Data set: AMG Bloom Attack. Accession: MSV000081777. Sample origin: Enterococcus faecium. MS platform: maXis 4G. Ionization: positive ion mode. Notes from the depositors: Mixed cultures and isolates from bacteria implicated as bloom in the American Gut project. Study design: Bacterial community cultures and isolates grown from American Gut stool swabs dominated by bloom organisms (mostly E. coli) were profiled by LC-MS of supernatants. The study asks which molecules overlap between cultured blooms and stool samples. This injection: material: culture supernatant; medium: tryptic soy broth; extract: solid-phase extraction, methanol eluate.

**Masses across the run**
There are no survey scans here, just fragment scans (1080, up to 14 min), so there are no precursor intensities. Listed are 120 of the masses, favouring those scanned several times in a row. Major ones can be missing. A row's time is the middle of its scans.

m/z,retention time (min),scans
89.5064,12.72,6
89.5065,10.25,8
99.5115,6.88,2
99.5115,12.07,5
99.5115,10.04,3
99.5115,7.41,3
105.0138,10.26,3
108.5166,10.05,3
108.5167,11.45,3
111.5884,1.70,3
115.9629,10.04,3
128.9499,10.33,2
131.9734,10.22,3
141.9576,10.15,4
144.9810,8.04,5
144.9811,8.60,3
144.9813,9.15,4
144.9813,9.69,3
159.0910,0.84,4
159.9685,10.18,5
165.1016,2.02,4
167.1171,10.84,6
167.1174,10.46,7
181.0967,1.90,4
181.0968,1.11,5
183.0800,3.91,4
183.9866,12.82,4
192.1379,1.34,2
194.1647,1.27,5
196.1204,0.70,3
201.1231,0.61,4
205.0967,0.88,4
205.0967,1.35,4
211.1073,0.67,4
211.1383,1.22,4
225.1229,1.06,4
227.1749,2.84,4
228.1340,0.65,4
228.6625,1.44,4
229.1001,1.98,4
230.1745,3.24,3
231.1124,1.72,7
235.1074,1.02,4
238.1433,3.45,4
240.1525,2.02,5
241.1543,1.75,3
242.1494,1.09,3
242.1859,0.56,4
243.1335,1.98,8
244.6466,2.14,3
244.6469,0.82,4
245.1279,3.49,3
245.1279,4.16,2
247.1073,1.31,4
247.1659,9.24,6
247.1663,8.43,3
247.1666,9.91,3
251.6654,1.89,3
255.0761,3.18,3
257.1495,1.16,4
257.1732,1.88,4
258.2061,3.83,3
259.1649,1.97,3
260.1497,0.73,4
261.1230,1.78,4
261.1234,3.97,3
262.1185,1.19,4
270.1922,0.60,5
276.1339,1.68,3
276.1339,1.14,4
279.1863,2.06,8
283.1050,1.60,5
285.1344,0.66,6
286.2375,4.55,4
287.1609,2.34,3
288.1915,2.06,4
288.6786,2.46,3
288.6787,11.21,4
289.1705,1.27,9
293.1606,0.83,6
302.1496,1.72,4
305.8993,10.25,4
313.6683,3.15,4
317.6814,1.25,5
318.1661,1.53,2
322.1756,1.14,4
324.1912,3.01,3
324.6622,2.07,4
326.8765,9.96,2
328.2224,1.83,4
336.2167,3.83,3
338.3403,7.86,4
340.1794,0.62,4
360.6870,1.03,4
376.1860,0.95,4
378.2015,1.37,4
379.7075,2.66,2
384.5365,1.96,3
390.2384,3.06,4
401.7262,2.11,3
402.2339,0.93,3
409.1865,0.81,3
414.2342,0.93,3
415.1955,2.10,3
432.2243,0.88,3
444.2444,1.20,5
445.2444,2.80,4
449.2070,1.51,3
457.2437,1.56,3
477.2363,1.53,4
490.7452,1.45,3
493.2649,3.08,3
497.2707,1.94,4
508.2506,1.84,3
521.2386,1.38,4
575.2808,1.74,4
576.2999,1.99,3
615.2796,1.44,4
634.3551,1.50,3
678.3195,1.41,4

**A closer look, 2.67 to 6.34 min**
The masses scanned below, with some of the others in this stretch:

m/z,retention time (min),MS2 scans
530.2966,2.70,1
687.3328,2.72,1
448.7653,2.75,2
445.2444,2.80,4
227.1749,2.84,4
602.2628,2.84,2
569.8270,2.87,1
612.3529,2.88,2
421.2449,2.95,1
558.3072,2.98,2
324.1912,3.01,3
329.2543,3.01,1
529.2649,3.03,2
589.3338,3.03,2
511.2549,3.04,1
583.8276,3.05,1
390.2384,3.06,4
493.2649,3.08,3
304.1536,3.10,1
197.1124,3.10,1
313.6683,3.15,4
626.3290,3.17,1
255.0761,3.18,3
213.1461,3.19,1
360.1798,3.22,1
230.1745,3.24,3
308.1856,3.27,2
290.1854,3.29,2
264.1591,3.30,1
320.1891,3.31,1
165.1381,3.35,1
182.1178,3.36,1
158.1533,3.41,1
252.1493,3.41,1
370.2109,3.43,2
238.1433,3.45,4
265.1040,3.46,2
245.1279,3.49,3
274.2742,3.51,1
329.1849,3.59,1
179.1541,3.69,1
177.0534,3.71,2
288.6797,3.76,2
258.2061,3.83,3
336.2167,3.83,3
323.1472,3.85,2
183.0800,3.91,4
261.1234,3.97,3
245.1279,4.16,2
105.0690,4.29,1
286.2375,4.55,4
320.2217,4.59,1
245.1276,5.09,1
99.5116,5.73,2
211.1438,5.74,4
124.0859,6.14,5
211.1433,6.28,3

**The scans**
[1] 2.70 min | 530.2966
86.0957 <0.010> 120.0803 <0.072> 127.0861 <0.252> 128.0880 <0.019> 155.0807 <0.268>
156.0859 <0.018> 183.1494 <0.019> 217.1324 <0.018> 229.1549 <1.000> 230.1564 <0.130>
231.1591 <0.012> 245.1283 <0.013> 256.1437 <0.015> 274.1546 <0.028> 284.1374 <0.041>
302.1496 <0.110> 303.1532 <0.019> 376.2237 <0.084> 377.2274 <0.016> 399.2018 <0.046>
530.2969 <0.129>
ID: C27H40N5O6+; most likely C27H39N5O6 as [M+H]+. No structure assigned. Likely class: Polypeptides.
Possible structures for C27H39N5O6 [M+H]+ (probability): CCC(C)C(NC(=O)C1CCCN1C(=O)C(Cc1ccccc1)NC(=O)C1CCCN1C(=O)CN)C(=O)O (49%); CC(C)CC(NC(=O)C1CCCN1C(=O)C(Cc1ccccc1)NC(=O)C1CCCN1C(=O)CN)C(=O)O (21%); not listed (30%)
Fragment ions: 530.2969: precursor; 302.1496: C16H20N3O3+; 229.1549: C11H21N2O3+; 155.0807: C7H11N2O2+; 127.0861: C6H11N2O+; 120.0803: C8H10N+

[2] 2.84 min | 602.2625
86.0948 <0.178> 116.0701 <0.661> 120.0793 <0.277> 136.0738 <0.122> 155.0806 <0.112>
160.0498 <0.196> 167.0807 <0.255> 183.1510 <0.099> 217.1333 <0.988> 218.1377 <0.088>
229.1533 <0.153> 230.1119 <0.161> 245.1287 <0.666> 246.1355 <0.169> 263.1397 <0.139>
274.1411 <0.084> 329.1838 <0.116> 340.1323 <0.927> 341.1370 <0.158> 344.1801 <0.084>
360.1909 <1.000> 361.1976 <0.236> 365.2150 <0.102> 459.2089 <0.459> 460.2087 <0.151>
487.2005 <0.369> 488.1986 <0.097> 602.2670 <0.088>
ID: C29H40N5O7S+; most likely C29H39N5O7S as [M+H]+. No structure assigned.
Possible structures for C29H39N5O7S [M+H]+ (probability): CSCCC(NC(=O)C1CCC(=O)N1)C(=O)N1CCCC1C(=O)NC(Cc1ccccc1)C(=O)N1CCCC1C(=O)O (in silico) (22%); not listed (78%)
Fragment ions: 602.2670: precursor; 230.1119: C9H16N3O4+; 229.1533: C11H21N2O3+; 217.1333: C13H17N2O+; 167.0807: C8H11N2O2+; 160.0498: C8H6N3O+; 155.0806: C7H11N2O2+; 120.0793: C8H10N+; 116.0701: C5H10NO2+; 86.0948: C5H12N+

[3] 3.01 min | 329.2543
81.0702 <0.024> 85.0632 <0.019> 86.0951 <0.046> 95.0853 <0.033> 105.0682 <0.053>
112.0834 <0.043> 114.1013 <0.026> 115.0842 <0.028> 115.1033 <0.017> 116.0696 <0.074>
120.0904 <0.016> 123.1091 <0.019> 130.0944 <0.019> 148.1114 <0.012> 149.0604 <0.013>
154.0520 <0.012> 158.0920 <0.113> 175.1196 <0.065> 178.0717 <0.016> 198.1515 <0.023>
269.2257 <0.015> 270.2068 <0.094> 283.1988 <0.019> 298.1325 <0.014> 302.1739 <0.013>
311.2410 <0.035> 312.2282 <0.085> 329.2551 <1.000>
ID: C16H33N4O3+; most likely C16H32N4O3 as [M+H]+. No structure assigned. Likely class: Carboxylic acids and derivatives.
Possible structures for C16H32N4O3 [M+H]+ (probability): C10:0 N-Acyl Arginine, CCCCCCCCCC(=O)NC(CCCNC(=N)N)C(=O)O (in silico) (13%); not listed (87%)
Fragment ions: 329.2551: precursor; 312.2282: C16H30N3O3+ (loss of NH3); 311.2410: C16H31N4O2+ (loss of H2O); 283.1988: C15H27N2O3+ (loss of CH6N2); 270.2068: C15H28NO3+ (loss of CH5N3); 175.1196: C6H15N4O2+; 158.0920: C6H12N3O2+; 149.0604: C9H9O2+; 148.1114: C10H14N+; 116.0696: C5H10NO2+; 114.1013: C5H12N3+; 105.0682: C8H9+; 95.0853: C7H11+; 86.0951: C5H12N+; 81.0702: C6H9+

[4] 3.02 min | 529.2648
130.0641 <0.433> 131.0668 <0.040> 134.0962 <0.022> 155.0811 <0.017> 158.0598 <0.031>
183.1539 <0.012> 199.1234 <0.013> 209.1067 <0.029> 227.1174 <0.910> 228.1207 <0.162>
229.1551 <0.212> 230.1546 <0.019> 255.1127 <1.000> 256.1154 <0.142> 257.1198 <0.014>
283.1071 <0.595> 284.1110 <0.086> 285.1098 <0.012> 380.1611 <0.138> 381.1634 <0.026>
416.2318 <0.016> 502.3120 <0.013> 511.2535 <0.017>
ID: The ion is C27H37N4O7+. This ion alone may not settle the call.
Fragment ions: 283.1071: C16H15N2O3+; 255.1127: C15H15N2O2+; 229.1551: C11H21N2O3+; 227.1174: C14H15N2O+; 130.0641: C9H8N+

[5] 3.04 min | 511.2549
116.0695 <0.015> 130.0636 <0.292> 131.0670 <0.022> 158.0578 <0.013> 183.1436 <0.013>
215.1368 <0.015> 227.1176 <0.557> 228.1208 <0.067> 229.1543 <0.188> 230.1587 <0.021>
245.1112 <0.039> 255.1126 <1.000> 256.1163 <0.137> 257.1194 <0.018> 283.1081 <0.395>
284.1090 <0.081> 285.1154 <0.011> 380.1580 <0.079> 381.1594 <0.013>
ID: C27H35N4O6+; most likely C27H34N4O6 as [M+H]+. No structure assigned.
Fragment ions: 380.1580: C21H22N3O4+; 283.1081: C16H15N2O3+; 255.1126: C15H15N2O2+; 229.1543: C11H21N2O3+; 227.1176: C14H15N2O+; 130.0636: C9H8N+

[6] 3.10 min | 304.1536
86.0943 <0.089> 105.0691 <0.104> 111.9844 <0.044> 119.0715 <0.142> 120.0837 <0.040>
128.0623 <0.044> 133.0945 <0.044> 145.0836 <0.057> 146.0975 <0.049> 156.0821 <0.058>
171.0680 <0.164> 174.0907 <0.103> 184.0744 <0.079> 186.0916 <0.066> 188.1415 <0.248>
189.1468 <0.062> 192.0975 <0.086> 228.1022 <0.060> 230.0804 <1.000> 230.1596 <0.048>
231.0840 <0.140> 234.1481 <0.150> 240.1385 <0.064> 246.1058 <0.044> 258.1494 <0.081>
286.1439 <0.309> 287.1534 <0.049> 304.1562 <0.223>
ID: C17H22NO4+; most likely C17H21NO4 as [M+H]+. No structure assigned.
Fragment ions: 304.1562: precursor; 286.1439: C17H20NO3+ (loss of H2O); 258.1494: C16H20NO2+ (loss of CH2O2); 240.1385: C16H18NO+ (loss of CH2O2 + H2O); 234.1481: C14H20NO2+ (loss of C3H2O2); 230.0804: C13H12NO3+ (loss of C4H10O); 228.1022: C14H14NO2+ (loss of C3H8O2); 188.1415: C13H18N+; 186.0916: C12H12NO+; 174.0907: C11H12NO+; 156.0821: C11H10N+; 146.0975: C10H12N+; 119.0715: C5H11O3+; 105.0691: C8H9+

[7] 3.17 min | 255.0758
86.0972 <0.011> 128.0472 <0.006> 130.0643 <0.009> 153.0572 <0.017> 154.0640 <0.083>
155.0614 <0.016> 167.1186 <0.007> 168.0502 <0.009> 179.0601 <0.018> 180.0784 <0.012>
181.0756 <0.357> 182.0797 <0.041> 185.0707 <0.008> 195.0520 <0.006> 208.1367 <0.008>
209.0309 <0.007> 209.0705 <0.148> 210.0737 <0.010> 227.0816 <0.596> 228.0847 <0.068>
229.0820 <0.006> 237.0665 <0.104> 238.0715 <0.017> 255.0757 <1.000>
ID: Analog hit: 11-Hydroxycanthin-6-one | O=c1cccc2c1c1cc[nH]c3ccc(=O)n2c31 | [M+H]+ | delta +18.0106 | +H2O. (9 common, 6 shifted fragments) Ion formula C14H11N2O3+. Treat the relationship as a lead only.
Fragment ions: 255.0757: precursor; 237.0665: C14H9N2O2+ (loss of H2O); 227.0816: C13H11N2O2+ (loss of CO); 209.0705: C13H9N2O+ (loss of CH2O2); 181.0756: C12H9N2+ (loss of C2H2O3); 179.0601: C12H7N2+ (loss of C2H4O3); 155.0614: C10H7N2+; 154.0640: C11H8N+; 130.0643: C9H8N+

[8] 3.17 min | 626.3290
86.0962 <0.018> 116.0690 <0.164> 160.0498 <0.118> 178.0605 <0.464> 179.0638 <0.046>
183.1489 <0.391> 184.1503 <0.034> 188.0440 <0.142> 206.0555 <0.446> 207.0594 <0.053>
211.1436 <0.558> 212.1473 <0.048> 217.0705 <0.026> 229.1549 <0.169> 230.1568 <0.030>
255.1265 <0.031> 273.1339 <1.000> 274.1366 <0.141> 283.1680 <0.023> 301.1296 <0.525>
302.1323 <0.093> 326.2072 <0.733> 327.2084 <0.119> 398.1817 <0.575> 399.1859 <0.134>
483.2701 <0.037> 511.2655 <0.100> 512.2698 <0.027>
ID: C31H44N7O7+; most likely C31H43N7O7 as [M+H]+. No structure assigned. Likely class: Carboxylic acids and derivatives.
Fragment ions: 398.1817: C20H24N5O4+; 229.1549: C11H21N2O3+; 211.1436: C11H19N2O2+; 206.0555: C9H8N3O3+; 188.0440: C9H6N3O2+; 183.1489: C10H19N2O+; 178.0605: C8H8N3O2+; 160.0498: C8H6N3O+

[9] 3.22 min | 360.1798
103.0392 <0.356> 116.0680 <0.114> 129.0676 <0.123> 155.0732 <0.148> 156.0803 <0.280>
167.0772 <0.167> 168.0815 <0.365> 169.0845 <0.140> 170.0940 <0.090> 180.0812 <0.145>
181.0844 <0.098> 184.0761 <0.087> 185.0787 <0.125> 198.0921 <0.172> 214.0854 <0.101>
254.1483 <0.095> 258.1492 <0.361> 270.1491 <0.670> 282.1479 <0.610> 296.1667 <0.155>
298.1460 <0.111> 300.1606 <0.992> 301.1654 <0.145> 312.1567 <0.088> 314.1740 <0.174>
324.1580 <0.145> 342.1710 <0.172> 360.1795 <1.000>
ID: C20H26NO5+; most likely C20H25NO5 as [M+H]+. No structure assigned.
Fragment ions: 360.1795: precursor; 342.1710: C20H24NO4+ (loss of H2O); 324.1580: C20H22NO3+ (loss of 2 H2O); 314.1740: C19H24NO3+ (loss of CH2O2); 312.1567: C19H22NO3+ (loss of CH4O2); 300.1606: C18H22NO3+ (loss of C2H4O2); 298.1460: C18H20NO3+ (loss of C2H6O2); 296.1667: C19H22NO2+ (loss of CH2O2 + H2O); 282.1479: C18H20NO2+ (loss of C2H6O3); 270.1491: C17H20NO2+ (loss of C3H6O3); 258.1492: C16H20NO2+; 214.0854: C13H12NO2+; 198.0921: C13H12NO+; 185.0787: C9H13O4+; 184.0761: C12H10NO+; 181.0844: C10H13O3+; 180.0812: C13H10N+; 168.0815: C12H10N+; 156.0803: C11H10N+; 103.0392: C4H7O3+

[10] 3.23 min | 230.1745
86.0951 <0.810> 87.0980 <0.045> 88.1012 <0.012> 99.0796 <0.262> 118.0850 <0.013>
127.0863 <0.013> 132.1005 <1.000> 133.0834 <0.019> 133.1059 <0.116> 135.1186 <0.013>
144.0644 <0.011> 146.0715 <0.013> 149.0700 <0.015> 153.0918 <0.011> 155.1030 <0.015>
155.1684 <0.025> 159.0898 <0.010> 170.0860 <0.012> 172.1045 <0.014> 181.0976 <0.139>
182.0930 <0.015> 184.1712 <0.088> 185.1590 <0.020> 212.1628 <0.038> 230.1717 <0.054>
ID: C12H24NO3+; most likely C12H23NO3 as [M+H]+. No structure assigned. Likely class: Carboxylic acids and derivatives.
Fragment ions: 132.1005: C6H14NO2+ (loss of C6H10O); 99.0796: C6H11O+; 86.0951: C5H12N+

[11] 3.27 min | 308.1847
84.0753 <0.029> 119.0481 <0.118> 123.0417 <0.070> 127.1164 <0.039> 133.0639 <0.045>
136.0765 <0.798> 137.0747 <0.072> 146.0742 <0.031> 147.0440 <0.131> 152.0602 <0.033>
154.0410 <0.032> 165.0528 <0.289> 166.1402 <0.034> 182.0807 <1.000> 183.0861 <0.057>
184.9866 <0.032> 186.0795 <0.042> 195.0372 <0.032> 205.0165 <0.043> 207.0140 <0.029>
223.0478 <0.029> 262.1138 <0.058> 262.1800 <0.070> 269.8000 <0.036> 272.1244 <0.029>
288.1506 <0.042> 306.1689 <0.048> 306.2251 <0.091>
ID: C17H25NO4, [M+H]+: Tyr-C8:0 or an isomer (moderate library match). CCCCCCCC(=O)NC(Cc1ccc(O)cc1)C(=O)O. (Carboxylic acids and derivatives).
Fragment ions: 262.1800: C16H24NO2+ (loss of CH2O2); 182.0807: C9H12NO3+; 165.0528: C9H9O3+; 147.0440: C9H7O2+; 136.0765: C8H10NO+; 119.0481: C8H7O+

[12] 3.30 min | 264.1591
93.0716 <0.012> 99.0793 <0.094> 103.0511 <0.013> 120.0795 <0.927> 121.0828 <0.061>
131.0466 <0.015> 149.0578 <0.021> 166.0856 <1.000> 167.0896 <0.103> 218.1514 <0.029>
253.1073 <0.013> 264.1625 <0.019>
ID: Neutral formula C15H21NO3 ([M+H]+); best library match Phe-C6:0, SMILES CCCCCC(=O)NC(Cc1ccccc1)C(=O)O.
Fragment ions: 218.1514: C14H20NO+ (loss of CH2O2); 166.0856: C9H12NO2+ (loss of C6H10O); 149.0578: C9H9O2+; 120.0795: C8H10N+ phenylalanine immonium; 99.0793: C6H11O+

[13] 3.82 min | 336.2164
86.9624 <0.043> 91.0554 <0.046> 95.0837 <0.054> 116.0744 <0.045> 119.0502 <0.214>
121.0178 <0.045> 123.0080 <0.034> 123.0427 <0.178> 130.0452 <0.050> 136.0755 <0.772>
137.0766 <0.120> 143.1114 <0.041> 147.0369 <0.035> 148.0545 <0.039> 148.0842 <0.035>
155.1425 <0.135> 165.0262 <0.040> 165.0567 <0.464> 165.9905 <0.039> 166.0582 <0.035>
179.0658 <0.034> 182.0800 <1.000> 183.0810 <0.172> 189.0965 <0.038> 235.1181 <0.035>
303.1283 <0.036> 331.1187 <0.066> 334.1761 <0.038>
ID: C19H29NO4, [M+H]+: C10:0 N-Acyl Tyrosine or an isomer (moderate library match). CCCCCCCCCC(=O)NC(Cc1ccc(O)cc1)C(=O)O. Belongs to Carboxylic acids and derivatives.
Fragment ions: 182.0800: C9H12NO3+; 155.1425: C10H19O+; 136.0755: C8H10NO+; 123.0427: C7H7O2+; 119.0502: C8H7O+; 95.0837: C7H11+; 91.0554: C7H7+

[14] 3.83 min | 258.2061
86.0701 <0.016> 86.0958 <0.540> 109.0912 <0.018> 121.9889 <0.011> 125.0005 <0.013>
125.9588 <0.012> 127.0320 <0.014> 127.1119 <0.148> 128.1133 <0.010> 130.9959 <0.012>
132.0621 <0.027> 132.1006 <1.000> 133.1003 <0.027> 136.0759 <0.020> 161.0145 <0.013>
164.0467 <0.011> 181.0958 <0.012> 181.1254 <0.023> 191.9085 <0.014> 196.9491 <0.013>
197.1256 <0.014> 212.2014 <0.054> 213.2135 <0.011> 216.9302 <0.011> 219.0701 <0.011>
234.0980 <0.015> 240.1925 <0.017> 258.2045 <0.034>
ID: C14H28NO3+; most likely C14H27NO3 as [M+H]+. No structure assigned. Likely class: Carboxylic acids and derivatives.
Possible structures for C14H27NO3 [M+H]+ (probability): Leu-C8:0, CCCCCCCC(=O)NC(CC(C)C)C(=O)O (14%); 3-methyl-2-(octanoylamino)pentanoic acid, CCCCCCCC(=O)NC(C(=O)O)C(C)CC (in silico) (6%); not listed (80%)
Fragment ions: 258.2045: precursor; 212.2014: C13H26NO+ (loss of CH2O2); 132.1006: C6H14NO2+; 127.1119: C8H15O+; 86.0958: C5H12N+

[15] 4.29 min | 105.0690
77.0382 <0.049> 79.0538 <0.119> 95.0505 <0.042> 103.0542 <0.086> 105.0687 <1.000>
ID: The ion is C8H9+.
Fragment ions: 105.0687: precursor; 79.0538: C6H7+ (loss of C2H2); 77.0382: C6H5+ (loss of C2H4)

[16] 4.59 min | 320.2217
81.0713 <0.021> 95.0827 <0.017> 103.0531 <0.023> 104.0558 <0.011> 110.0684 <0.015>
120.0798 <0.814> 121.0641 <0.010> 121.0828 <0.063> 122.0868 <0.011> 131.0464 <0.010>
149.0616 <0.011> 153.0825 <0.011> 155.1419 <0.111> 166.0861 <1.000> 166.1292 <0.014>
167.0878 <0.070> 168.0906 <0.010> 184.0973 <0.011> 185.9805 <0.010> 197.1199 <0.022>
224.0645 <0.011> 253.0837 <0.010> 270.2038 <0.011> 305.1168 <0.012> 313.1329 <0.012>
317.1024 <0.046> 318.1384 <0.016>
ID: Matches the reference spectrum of Phe-C10:0. Formula C19H29NO3, ion [M+H]+, structure CCCCCCCCCC(=O)NC(Cc1ccccc1)C(=O)O.
Fragment ions: 166.0861: C9H12NO2+; 155.1419: C10H19O+; 120.0798: C8H10N+ phenylalanine immonium; 103.0531: C8H7+; 81.0713: C6H9+

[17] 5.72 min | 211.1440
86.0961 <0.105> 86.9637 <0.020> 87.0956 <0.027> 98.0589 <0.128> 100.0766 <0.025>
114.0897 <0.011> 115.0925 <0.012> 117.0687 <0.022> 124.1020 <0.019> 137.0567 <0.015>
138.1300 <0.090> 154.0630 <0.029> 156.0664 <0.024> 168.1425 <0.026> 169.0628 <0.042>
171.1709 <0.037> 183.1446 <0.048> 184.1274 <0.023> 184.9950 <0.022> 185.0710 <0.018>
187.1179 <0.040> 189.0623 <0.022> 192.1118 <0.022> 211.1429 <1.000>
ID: C11H19N2O2+; most likely C11H18N2O2 as [M+H]+. No structure assigned.

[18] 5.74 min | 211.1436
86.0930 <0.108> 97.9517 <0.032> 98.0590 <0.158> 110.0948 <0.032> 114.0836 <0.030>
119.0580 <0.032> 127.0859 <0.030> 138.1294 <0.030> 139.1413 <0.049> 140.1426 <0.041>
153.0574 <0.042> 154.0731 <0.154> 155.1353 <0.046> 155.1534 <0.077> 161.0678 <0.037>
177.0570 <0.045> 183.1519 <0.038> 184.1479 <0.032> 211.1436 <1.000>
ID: C11H19N2O2+; most likely C11H18N2O2 as [M+H]+. No structure assigned.

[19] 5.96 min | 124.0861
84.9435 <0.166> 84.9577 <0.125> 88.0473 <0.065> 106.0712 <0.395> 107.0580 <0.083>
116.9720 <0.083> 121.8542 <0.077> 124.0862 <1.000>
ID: The ion is C6H10N3+. A better scan would help confirm this.

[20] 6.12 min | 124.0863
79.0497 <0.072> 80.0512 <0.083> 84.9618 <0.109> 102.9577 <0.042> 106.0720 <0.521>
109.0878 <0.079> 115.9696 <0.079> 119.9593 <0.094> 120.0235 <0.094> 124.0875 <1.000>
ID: The ion is C6H10N3+. A better scan would help confirm this.

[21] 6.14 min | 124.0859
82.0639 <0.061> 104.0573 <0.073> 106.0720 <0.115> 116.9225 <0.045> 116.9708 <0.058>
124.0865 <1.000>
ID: The ion is C6H10N3+. A better scan would help confirm this.

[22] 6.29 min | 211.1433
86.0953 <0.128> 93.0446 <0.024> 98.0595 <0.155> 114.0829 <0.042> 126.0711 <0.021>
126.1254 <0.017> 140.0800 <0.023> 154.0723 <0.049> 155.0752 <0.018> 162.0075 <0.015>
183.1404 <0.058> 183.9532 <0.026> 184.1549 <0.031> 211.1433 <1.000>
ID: The ion is C11H19N2O2+. A better scan would help confirm this.
Possible structures for C11H18N2O2 [M+H]+ (probability): Cyclo(proline-leucine), CC(C)CC1NC(=O)C2CCCN2C1=O (9%); CCCCC1NC(=O)C2CCCN2C1=O (9%); not listed (82%)
Fragment ions: 211.1433: precursor; 98.0595: C5H8NO+; 93.0446: C5H5N2+; 86.0953: C5H12N+

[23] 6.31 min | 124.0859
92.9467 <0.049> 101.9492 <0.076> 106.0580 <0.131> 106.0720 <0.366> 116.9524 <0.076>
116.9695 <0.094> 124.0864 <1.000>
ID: The ion is C6H10N3+. A better scan would help confirm this.

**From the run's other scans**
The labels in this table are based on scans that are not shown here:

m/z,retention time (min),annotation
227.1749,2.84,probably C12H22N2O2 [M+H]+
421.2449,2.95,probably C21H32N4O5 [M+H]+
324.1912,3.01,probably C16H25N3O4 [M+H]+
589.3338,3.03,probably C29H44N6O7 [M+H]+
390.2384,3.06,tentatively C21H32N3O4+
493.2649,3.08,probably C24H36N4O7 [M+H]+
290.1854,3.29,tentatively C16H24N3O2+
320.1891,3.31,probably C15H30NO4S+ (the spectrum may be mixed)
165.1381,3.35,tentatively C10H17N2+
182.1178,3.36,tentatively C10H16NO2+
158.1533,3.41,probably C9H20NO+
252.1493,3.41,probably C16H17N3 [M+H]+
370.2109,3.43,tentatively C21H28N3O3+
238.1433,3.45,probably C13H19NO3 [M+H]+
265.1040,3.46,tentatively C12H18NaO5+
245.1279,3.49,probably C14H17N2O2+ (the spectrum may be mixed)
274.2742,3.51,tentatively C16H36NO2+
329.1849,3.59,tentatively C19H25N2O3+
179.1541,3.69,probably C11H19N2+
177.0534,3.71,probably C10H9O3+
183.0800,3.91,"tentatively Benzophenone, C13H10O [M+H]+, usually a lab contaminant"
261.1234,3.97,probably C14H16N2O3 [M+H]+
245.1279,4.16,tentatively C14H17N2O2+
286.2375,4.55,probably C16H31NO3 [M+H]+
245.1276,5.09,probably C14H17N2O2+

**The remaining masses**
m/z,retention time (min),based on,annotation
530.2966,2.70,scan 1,probably C27H39N5O6 [M+H]+
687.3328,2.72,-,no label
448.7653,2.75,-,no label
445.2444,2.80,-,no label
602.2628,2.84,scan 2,probably C29H39N5O7S [M+H]+
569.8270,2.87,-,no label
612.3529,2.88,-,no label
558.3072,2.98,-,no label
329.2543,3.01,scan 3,probably C16H32N4O3 [M+H]+
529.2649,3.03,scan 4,probably C27H37N4O7+
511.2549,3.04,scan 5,probably C27H34N4O6 [M+H]+
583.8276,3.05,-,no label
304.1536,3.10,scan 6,probably C17H21NO4 [M+H]+
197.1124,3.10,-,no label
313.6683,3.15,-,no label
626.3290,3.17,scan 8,probably C31H43N7O7 [M+H]+
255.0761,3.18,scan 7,C14H11N2O3+
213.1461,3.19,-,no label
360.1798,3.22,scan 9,probably C20H25NO5 [M+H]+
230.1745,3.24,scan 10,probably C12H23NO3 [M+H]+
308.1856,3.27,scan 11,"tentatively Tyr-C8:0 or an isomer, C17H25NO4 [M+H]+"
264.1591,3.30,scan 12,"putatively Phe-C6:0, C15H21NO3 [M+H]+"
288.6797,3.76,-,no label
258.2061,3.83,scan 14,probably C14H27NO3 [M+H]+
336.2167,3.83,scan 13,"tentatively C10:0 N-Acyl Tyrosine or an isomer, C19H29NO4 [M+H]+"
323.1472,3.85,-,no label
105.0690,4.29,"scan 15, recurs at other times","C8H9+ (perhaps background, or a peak's tail)"
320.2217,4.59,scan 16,"putatively Phe-C10:0, C19H29NO3 [M+H]+"
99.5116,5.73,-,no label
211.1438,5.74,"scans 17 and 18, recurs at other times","probably C11H18N2O2 [M+H]+ (perhaps background, or a peak's tail)"
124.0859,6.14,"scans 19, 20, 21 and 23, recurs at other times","probably C6H10N3+ (perhaps background, or a peak's tail)"
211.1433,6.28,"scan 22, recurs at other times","probably C11H19N2O2+ (perhaps background, or a peak's tail)"